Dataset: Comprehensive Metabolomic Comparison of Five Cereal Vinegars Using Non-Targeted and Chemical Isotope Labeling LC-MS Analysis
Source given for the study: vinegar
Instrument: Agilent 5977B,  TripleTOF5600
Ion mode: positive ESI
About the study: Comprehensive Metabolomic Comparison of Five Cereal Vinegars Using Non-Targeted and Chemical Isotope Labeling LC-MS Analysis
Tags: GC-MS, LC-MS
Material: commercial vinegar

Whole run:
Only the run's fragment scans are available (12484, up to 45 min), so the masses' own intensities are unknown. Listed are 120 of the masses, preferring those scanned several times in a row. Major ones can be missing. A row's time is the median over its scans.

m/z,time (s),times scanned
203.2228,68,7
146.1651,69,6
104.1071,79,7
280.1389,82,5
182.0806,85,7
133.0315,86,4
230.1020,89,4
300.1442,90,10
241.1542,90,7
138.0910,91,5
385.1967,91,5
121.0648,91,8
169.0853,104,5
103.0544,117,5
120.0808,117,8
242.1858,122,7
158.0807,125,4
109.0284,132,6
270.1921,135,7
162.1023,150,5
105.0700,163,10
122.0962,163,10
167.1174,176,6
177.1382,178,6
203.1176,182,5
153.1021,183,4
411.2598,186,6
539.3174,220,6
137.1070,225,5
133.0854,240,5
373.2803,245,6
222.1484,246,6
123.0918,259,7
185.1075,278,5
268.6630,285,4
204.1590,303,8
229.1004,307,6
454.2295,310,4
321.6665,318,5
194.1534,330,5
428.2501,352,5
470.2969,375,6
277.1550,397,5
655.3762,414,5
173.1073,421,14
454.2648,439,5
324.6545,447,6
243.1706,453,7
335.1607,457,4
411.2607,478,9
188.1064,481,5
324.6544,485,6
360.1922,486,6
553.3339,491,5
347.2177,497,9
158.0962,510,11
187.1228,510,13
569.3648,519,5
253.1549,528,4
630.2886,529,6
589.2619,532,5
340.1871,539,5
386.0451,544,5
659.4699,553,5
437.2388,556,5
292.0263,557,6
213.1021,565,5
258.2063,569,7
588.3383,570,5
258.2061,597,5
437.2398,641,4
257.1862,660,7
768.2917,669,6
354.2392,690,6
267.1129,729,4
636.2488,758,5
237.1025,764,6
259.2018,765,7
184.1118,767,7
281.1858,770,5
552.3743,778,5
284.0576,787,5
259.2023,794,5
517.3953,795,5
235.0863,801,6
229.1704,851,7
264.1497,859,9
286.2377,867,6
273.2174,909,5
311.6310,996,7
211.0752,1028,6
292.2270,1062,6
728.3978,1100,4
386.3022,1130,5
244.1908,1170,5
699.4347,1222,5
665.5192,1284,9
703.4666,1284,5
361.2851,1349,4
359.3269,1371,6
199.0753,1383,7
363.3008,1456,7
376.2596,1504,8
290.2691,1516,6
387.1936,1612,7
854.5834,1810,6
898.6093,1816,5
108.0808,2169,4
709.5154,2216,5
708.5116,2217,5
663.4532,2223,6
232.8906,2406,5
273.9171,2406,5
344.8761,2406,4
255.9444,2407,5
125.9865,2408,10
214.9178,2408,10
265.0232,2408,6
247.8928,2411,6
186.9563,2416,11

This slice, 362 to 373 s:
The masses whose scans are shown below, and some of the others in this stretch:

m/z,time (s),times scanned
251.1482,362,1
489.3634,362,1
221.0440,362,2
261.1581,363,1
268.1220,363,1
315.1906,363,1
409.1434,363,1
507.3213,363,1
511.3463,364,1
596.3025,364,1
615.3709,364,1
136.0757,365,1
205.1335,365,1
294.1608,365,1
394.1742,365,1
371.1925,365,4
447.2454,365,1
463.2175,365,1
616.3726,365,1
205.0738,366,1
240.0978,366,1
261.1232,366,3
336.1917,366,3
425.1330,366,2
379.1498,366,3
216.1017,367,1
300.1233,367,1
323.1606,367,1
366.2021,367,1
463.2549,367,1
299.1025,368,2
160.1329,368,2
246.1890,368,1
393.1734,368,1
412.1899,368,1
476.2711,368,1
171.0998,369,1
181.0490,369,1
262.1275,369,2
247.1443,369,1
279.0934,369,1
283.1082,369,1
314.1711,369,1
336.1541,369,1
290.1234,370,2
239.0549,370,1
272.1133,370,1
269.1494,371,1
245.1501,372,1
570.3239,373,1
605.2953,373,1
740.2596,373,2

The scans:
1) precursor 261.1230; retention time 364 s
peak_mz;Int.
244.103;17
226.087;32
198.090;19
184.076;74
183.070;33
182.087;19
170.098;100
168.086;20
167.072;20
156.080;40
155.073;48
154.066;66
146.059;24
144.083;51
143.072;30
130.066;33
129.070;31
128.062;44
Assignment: Level 4: C14H17N2O3+.
Fragment ions:
- 128.062 = C10H8+•
- 129.070 = C10H9+ (loss of C4H8N2O3)
- 130.066 = C9H8N+ (loss of C5H9NO3)
- 143.072 = C10H9N+•
- 146.059 = C9H8NO+ (loss of C5H9NO2)
- 154.066 = C11H8N+ (loss of C3H9NO3)
- 155.073 = C11H9N+•
- 156.080 = C11H10N+ (loss of C3H7NO3)
- 167.072 = C12H9N+•
- 170.098 = C12H12N+ (loss of C2H5NO3)
- 184.076 = C12H10NO+ (loss of C2H7NO2)
- 198.090 = C13H12NO+ (loss of CH5NO2)
- 226.087 = C14H12NO2+ (loss of H2O + NH3)

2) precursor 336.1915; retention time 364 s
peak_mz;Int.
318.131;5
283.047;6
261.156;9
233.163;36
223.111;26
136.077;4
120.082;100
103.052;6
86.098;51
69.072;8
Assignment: Tentatively Ile-Phe-Gly, CCC(C)C(N)C(=O)NC(Cc1ccccc1)C(=O)NCC(=O)O or a related isomer (C17H25N3O4, [M+H]+). This scan alone may not settle the call.
Fragment ions:
- 120.082 = C8H10N+

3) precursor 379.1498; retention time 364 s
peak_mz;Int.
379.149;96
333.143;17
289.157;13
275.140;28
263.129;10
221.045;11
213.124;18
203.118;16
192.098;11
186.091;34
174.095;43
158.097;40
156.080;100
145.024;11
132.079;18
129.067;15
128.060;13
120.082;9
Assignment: Best ion formula, uncertain: C18H23N2O7+.
Fragment ions:
- 145.024 = C4H5N2O4+
- 156.080 = C11H10N+
- 158.097 = C11H12N+
- 186.091 = C12H12NO+ (loss of C6H11NO6)
- 203.118 = C12H15N2O+ (loss of C6H8O6)
- 213.124 = C10H17N2O3+ (loss of C8H6O4)
- 221.045 = C11H9O5+ (loss of C7H14N2O2)
- 263.129 = C15H19O4+ (loss of C3H4N2O3)
- 275.140 = C15H19N2O3+ (loss of C3H4O4)
- 333.143 = C17H21N2O5+ (loss of CH2O2)
- 379.149 = C18H23N2O7+ (precursor)

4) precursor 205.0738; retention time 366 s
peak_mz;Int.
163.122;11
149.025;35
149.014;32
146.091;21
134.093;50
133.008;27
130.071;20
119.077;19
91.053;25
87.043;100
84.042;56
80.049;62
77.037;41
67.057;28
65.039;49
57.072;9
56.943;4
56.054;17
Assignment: Best ion formula, uncertain: C12H10N2Na+. This ion alone may not settle the call. Some main peaks are unassigned, so the spectrum may be mixed.

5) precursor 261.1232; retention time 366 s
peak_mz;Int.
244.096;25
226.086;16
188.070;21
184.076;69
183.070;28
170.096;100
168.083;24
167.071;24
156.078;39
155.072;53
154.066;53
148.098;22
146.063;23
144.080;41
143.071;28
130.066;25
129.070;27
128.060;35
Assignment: Formula C14H16N2O3 ([M+H]+), rings plus double bonds: 8. No structure assigned.
Fragment ions:
- 129.070 = C10H9+ (loss of C4H8N2O3)
- 130.066 = C9H8N+ (loss of C5H9NO3)
- 143.071 = C7H11O3+ (loss of C7H6N2)
- 144.080 = C10H10N+ (loss of C4H7NO3)
- 154.066 = C11H8N+ (loss of C3H9NO3)
- 155.072 = C11H9N+•
- 167.071 = C9H11O3+ (loss of C5H6N2)
- 170.096 = C12H12N+ (loss of C2H5NO3)
- 184.076 = C12H10NO+ (loss of C2H7NO2)
- 188.070 = C11H10NO2+ (loss of C3H7NO)
- 226.086 = C14H12NO2+ (loss of H2O + NH3)
- 244.096 = C14H14NO3+ (loss of NH3)

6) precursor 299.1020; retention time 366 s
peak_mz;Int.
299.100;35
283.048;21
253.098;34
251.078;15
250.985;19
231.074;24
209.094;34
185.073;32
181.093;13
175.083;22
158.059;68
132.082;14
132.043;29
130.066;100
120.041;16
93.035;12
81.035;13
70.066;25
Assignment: Ion C16H15N2O4+, likely [M+H]+ of C16H14N2O4; structure open.
Fragment ions:
- 70.066 = C4H8N+
- 93.035 = C6H5O+
- 130.066 = C9H8N+ (loss of C7H7NO4)
- 132.082 = C9H10N+ (loss of C7H5NO4)
- 158.059 = C10H8NO+ (loss of C6H7NO3)
- 253.098 = C15H13N2O2+ (loss of CH2O2)
- 299.100 = C16H15N2O4+ (precursor)
Structure candidates for C16H14N2O4 [M+H]+, most likely first:
- 0.13 O=C(O)C1CC2(C(=O)Nc3ccccc32)C(c2ccco2)N1 (in silico)
- 0.87 none of these

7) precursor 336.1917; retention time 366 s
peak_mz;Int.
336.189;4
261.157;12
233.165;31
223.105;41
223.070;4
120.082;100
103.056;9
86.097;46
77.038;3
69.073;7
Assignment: Tentatively Leu-Phe-Gly, CC(C)CC(N)C(=O)NC(Cc1ccccc1)C(=O)NCC(=O)O or a related isomer (C17H25N3O4, [M+H]+).
Fragment ions:
- 86.097 = C5H12N+
- 120.082 = C8H10N+
- 233.165 = C14H21N2O+ (loss of C3H5NO3)
- 336.189 = C17H26N3O4+ (precursor)
Structure candidates for C17H25N3O4 [M+H]+, most likely first:
- 0.38 Leu-Phe-Gly, CC(C)CC(N)C(=O)NC(Cc1ccccc1)C(=O)NCC(=O)O
- 0.07 Ile-Phe-Gly, CCC(C)C(N)C(=O)NC(Cc1ccccc1)C(=O)NCC(=O)O
- 0.55 none of these

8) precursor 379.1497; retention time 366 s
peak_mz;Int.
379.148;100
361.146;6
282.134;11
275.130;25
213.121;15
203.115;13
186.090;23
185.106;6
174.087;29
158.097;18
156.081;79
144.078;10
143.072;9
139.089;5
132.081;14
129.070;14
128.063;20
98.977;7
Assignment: Small ions: 158.097 C11H12N+, 156.081 C11H10N+, 132.081 C9H10N+, 129.070 C10H9+.

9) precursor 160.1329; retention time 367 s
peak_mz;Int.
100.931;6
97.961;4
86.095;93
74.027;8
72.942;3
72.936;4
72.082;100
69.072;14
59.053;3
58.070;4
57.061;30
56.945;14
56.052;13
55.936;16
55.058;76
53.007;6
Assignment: Ion formula C8H18NO2+; adduct and structure open. Class: Carboxylic acids and derivatives.
Fragment ions:
- 72.082 = C4H10N+ (loss of C4H8O2)
- 86.095 = C5H12N+ (loss of C3H6O2)

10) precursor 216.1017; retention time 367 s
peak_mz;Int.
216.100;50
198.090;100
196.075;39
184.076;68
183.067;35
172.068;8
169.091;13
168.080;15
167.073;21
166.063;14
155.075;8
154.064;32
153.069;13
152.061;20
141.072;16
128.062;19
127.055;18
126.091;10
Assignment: Best formula C13H13NO2 as [M+H]+; not identified further.
Fragment ions:
- 127.055 = C10H7+ (loss of C3H7NO2)
- 128.062 = C10H8+•
- 152.061 = C12H8+•
- 153.069 = C12H9+ (loss of CH5NO2)
- 154.064 = C11H8N+ (loss of C2H6O2)
- 167.073 = C12H9N+•
- 168.080 = C12H10N+ (loss of CH4O2)
- 183.067 = C12H9NO+•
- 184.076 = C12H10NO+ (loss of CH4O)
- 198.090 = C13H12NO+ (loss of H2O)
- 216.100 = C13H14NO2+ (precursor)

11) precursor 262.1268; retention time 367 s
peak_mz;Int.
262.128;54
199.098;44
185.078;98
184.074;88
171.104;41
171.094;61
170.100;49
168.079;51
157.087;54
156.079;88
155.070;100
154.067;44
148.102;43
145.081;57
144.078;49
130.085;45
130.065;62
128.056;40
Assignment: Precursor loses C5H8O4 to 130.085. Small ions: 130.065 C9H8N+.

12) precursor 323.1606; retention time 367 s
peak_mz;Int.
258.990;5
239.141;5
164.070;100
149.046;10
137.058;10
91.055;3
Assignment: Ion C16H23N2O5+, likely [M+H]+ of C16H22N2O5; structure open.
Fragment ions:
- 149.046 = C8H7NO2+•
- 164.070 = C9H10NO2+ (loss of C7H13NO3)
- 239.141 = C12H19N2O3+ (loss of C4H4O2)

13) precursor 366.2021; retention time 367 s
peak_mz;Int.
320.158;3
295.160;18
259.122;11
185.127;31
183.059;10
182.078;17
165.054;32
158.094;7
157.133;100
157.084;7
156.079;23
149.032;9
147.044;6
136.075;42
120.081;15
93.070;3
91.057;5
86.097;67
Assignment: Ion C18H28N3O5+, likely [M+H]+ of C18H27N3O5; structure open.
Fragment ions:
- 86.097 = C5H12N+
- 120.081 = C8H10N+
- 136.075 = C8H10NO+
- 147.044 = C9H7O2+
- 157.133 = C8H17N2O+
- 165.054 = C9H9O3+
- 182.078 = C4H12N3O5+ (loss of C14H16)
- 259.122 = C15H17NO3+•
Structure candidates for C18H27N3O5 [M+H]+, most likely first:
- 0.17 Ile-Ala-Tyr, CCC(C)C(N)C(=O)NC(C)C(=O)NC(Cc1ccc(O)cc1)C(=O)O
- 0.10 Ala-Ile-Tyr, CCC(C)C(NC(=O)C(C)N)C(=O)NC(Cc1ccc(O)cc1)C(=O)O
- 0.06 Leu-Ala-Tyr, CC(C)CC(N)C(=O)NC(C)C(=O)NC(Cc1ccc(O)cc1)C(=O)O
- 0.67 none of these

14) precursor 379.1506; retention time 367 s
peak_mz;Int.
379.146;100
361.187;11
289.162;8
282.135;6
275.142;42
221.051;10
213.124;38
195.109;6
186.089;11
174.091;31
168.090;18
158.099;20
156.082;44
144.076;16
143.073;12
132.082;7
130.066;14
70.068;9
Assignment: Small ions: 156.082 C11H10N+, 132.082 C9H10N+, 130.066 C9H8N+.

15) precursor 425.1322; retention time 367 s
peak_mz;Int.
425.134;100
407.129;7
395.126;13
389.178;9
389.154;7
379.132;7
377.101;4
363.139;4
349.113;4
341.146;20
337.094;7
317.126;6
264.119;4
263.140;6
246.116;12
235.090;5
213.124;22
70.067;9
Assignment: Precursor loses HCl to 389.154.

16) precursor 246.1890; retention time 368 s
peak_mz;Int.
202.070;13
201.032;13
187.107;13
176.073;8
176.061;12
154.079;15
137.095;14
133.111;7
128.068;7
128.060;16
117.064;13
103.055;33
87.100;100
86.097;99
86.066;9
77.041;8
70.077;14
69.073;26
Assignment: Best ion formula, uncertain: C12H25N2O3+. The selected precursor is its M+1 isotope peak.

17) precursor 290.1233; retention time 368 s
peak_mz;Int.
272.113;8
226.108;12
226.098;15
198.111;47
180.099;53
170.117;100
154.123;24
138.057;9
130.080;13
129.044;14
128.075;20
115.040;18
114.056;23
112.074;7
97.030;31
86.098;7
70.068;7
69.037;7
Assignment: Ion C12H20NO7+, likely [M+H]+ of C12H19NO7; structure open.
Fragment ions:
- 97.030 = C5H5O2+ (loss of C7H15NO5)
- 114.056 = C5H8NO2+ (loss of C7H12O5)
- 115.040 = C5H7O3+ (loss of C7H13NO4)
- 154.123 = C9H16NO+ (loss of C3H4O6)
- 170.117 = C9H16NO2+ (loss of C3H4O5)
- 198.111 = C10H16NO3+ (loss of C2H4O4)
- 226.108 = C11H16NO4+ (loss of CH2O2 + H2O)
- 272.113 = C12H18NO6+ (loss of H2O)

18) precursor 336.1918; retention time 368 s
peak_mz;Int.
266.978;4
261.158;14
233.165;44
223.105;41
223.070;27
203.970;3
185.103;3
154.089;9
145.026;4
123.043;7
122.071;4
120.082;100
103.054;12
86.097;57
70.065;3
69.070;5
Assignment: Tentatively Ile-Phe-Gly, CCC(C)C(N)C(=O)NC(Cc1ccccc1)C(=O)NCC(=O)O or a related isomer (C17H25N3O4, [M+H]+).
Fragment ions:
- 69.070 = C5H9+
- 86.097 = C5H12N+
- 103.054 = C8H7+
- 120.082 = C8H10N+
- 223.070 = C10H11N2O4+ (loss of C7H15N)
- 233.165 = C14H21N2O+ (loss of C3H5NO3)
Structure candidates for C17H25N3O4 [M+H]+, most likely first:
- 0.47 Ile-Phe-Gly, CCC(C)C(N)C(=O)NC(Cc1ccccc1)C(=O)NCC(=O)O
- 0.53 none of these

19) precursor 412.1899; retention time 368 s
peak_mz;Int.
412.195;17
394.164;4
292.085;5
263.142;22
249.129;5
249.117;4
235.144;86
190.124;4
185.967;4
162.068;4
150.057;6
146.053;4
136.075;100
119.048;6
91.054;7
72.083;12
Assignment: Ion C19H30N3O5S+, likely [M+H]+ of C19H29N3O5S; structure open.
Fragment ions:
- 91.054 = C7H7+
- 136.075 = C8H10NO+
- 150.057 = C5H12NO2S+
- 190.124 = C12H16NO+
- 235.144 = C13H19N2O2+ (loss of C6H11NO3S)
- 249.129 = C18H17O+
- 263.142 = C11H23N2O3S+ (loss of C8H7NO2)
- 412.195 = C19H30N3O5S+ (precursor)
Structure candidates for C19H29N3O5S [M+H]+, most likely first:
- 0.45 Tyr-Val-Met, CSCCC(NC(=O)C(NC(=O)C(N)Cc1ccc(O)cc1)C(C)C)C(=O)O
- 0.55 none of these

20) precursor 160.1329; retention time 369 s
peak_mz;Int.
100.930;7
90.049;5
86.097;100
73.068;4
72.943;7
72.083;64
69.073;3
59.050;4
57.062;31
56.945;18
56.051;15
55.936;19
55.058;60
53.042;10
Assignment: Best ion formula, uncertain: C8H18NO2+. This spectrum alone may not be enough to confirm it. Some main peaks are unassigned, so the spectrum may be mixed.

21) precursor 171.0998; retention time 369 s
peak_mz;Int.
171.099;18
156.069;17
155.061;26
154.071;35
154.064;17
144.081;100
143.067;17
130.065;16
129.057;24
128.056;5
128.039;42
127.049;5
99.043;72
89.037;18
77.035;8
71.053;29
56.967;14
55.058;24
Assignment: Unassigned.

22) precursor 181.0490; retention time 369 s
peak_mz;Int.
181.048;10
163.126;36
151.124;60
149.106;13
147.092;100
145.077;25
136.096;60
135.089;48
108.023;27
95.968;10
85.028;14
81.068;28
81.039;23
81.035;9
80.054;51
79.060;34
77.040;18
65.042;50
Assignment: Small ions: 85.028 C4H5O2+, 77.040 C6H5+.

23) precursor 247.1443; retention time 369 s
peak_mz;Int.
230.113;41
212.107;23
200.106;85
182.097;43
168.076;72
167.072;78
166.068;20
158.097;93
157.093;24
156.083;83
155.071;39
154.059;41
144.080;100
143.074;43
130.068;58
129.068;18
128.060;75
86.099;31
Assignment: Ion formula C14H19N2O2+; adduct and structure open. Some main peaks are unassigned, so the spectrum may be mixed.

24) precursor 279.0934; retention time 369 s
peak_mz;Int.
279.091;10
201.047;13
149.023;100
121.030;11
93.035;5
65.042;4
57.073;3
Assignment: Ion formula C18H16OP+; adduct and structure open. Some main peaks are unassigned, so the spectrum may be mixed.

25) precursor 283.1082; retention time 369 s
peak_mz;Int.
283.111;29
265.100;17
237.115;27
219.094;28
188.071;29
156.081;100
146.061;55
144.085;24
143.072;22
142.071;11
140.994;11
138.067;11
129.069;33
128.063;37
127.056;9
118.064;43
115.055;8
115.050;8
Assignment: Ion C16H15N2O3+, likely [M+H]+ of C16H14N2O3; structure open.
Fragment ions:
- 115.050 = C4H7N2O2+ (loss of C12H8O)
- 115.055 = C9H7+ (loss of C7H8N2O3)
- 118.064 = C8H8N+ (loss of C8H7NO3)
- 128.063 = C10H8+•
- 129.069 = C10H9+ (loss of C6H6N2O3)
- 138.067 = C8H10O2+•
- 143.072 = C10H9N+•
- 146.061 = C9H8NO+ (loss of C7H7NO2)
- 156.081 = C11H10N+ (loss of C5H5NO3)
- 188.071 = C11H10NO2+ (loss of C5H5NO)
- 283.111 = C16H15N2O3+ (precursor)

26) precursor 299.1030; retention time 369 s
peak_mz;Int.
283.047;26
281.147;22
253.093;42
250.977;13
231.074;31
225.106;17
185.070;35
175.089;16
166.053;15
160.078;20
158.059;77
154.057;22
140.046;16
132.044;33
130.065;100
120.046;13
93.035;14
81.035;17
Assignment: Ion formula C16H15N2O4+; adduct and structure open. This scan alone may not settle the call.
Fragment ions:
- 130.065 = C9H8N+ (loss of C7H7NO4)
- 132.044 = C8H6NO+ (loss of C8H9NO3)
- 140.046 = C7H8O3+•
- 158.059 = C10H8NO+ (loss of C6H7NO3)
- 166.053 = C11H6N2+•
- 185.070 = C11H9N2O+ (loss of C5H6O3)

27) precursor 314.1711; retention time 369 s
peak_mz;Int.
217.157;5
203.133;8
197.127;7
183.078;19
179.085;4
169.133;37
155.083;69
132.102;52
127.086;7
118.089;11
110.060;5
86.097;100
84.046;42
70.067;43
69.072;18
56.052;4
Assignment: Ion C14H24N3O5+, likely [M+H]+ of C14H23N3O5; structure open.
Fragment ions:
- 86.097 = C5H12N+
- 110.060 = C6H8NO+
- 127.086 = C6H11N2O+ (loss of C8H13NO4)
- 132.102 = C6H14NO2+ (loss of C8H10N2O3)
- 155.083 = C7H11N2O2+ (loss of C7H13NO3)
- 169.133 = C9H17N2O+ (loss of C5H7NO4)
- 183.078 = C8H11N2O3+ (loss of C6H13NO2)
- 197.127 = C10H17N2O2+ (loss of C4H7NO3)
Structure candidates for C14H23N3O5 [M+H]+, most likely first:
- 0.08 CCC(C)C(NC(=O)C(C)NC(=O)C1CCC(=O)N1)C(=O)O (in silico)
- 0.03 CC(C)CC(NC(=O)C(C)NC(=O)C1CCC(=O)N1)C(=O)O (in silico)
- 0.89 none of these

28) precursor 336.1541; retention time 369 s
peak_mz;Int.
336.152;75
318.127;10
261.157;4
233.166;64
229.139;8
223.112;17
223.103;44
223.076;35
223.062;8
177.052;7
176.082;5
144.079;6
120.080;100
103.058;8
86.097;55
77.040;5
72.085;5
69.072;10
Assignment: Elutes with scan 27, and the two masses fit one molecule, C14H23N3O5, as [M+H]+ there and [M+Na]+ here. So this ion is probably C14H23N3NaO5+.

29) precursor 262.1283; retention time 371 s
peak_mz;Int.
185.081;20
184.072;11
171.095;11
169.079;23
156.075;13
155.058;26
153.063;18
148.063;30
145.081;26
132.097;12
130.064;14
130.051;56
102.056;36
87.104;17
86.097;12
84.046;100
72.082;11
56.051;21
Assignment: Ion C11H20NO6+, likely [M+H]+ of C11H19NO6; structure open. Class: Carboxylic acids and derivatives.
Fragment ions:
- 72.082 = C4H10N+ (loss of C7H10O6)
- 84.046 = C4H6NO+ (loss of C7H14O5)
- 86.097 = C5H12N+ (loss of C6H8O6)
- 102.056 = C4H8NO2+ (loss of C7H12O4)
- 130.051 = C5H8NO3+ (loss of C6H12O3)
- 130.064 = C9H8N+
- 155.058 = C7H9NO3+•
- 185.081 = C9H13O4+ (loss of C2H7NO2)

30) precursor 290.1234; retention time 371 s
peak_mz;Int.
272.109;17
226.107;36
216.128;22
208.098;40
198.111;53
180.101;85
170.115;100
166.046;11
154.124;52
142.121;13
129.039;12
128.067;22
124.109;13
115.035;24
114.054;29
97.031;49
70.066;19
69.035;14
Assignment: Ion formula C12H20NO7+; adduct and structure open. This scan alone may not settle the call.

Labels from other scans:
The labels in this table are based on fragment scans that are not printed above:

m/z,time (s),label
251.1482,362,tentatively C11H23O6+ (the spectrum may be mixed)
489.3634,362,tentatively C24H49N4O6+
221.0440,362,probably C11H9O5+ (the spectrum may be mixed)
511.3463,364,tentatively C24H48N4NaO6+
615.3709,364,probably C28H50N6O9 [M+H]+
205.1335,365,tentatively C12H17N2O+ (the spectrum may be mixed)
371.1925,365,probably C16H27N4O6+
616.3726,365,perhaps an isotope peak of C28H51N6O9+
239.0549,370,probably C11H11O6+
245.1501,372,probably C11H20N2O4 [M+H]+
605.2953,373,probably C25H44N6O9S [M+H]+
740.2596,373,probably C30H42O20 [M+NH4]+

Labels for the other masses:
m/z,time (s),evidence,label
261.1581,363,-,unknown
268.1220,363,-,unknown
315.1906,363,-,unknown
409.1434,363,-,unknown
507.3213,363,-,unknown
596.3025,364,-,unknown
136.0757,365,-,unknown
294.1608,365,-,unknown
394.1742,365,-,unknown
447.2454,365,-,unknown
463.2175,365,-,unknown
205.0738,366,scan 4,tentatively C12H10N2Na+ (the spectrum may be mixed)
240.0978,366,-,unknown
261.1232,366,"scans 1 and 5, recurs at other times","probably C14H16N2O3 [M+H]+ (perhaps background, or a peak's tail)"
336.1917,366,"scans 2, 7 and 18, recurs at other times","tentatively Ile-Phe-Gly or an isomer, C17H25N3O4 [M+H]+ (perhaps background, or a peak's tail)"
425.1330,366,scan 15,unknown
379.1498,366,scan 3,tentatively C18H23N2O7+
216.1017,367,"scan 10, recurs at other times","probably C13H13NO2 [M+H]+ (perhaps background, or a peak's tail)"
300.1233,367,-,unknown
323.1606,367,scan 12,probably C16H22N2O5 [M+H]+
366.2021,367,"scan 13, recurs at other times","probably C18H27N3O5 [M+H]+ (perhaps background, or a peak's tail)"
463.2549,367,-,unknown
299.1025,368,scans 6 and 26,probably C16H14N2O4 [M+H]+
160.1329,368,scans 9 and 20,C8H18NO2+
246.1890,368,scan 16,perhaps an isotope peak of C12H25N2O3+
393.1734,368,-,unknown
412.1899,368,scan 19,probably C19H29N3O5S [M+H]+
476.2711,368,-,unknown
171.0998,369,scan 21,unknown
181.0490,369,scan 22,unknown
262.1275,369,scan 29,probably C11H19NO6 [M+H]+
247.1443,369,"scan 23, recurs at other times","probably C14H19N2O2+ (the spectrum may be mixed) (perhaps background, or a peak's tail)"
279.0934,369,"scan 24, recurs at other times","probably C18H16OP+ (the spectrum may be mixed) (perhaps background, or a peak's tail)"
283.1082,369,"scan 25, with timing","probably C16H14N2O3 [M+H]+, though it may just be [M+K]+ of the molecule that gives 245.1501 (C11H20N2O4)"
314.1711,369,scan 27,probably C14H23N3O5 [M+H]+
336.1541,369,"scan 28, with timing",probably [M+Na]+ of the molecule that gives 314.1711 (C14H23N3O5)
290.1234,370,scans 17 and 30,probably C12H19NO7 [M+H]+
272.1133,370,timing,probably [M+H-H2O]+ of the molecule that gives 290.1234 (C12H19NO7)
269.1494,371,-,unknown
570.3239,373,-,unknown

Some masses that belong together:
- At 369 s, 2 masses probably come from one molecule, C14H23N3O5: 314.1711 [M+H]+ and 336.1541 [M+Na]+.
- At 370 s, 2 masses probably come from one molecule, C12H19NO7: 290.1234 [M+H]+ and 272.1133 [M+H-H2O]+.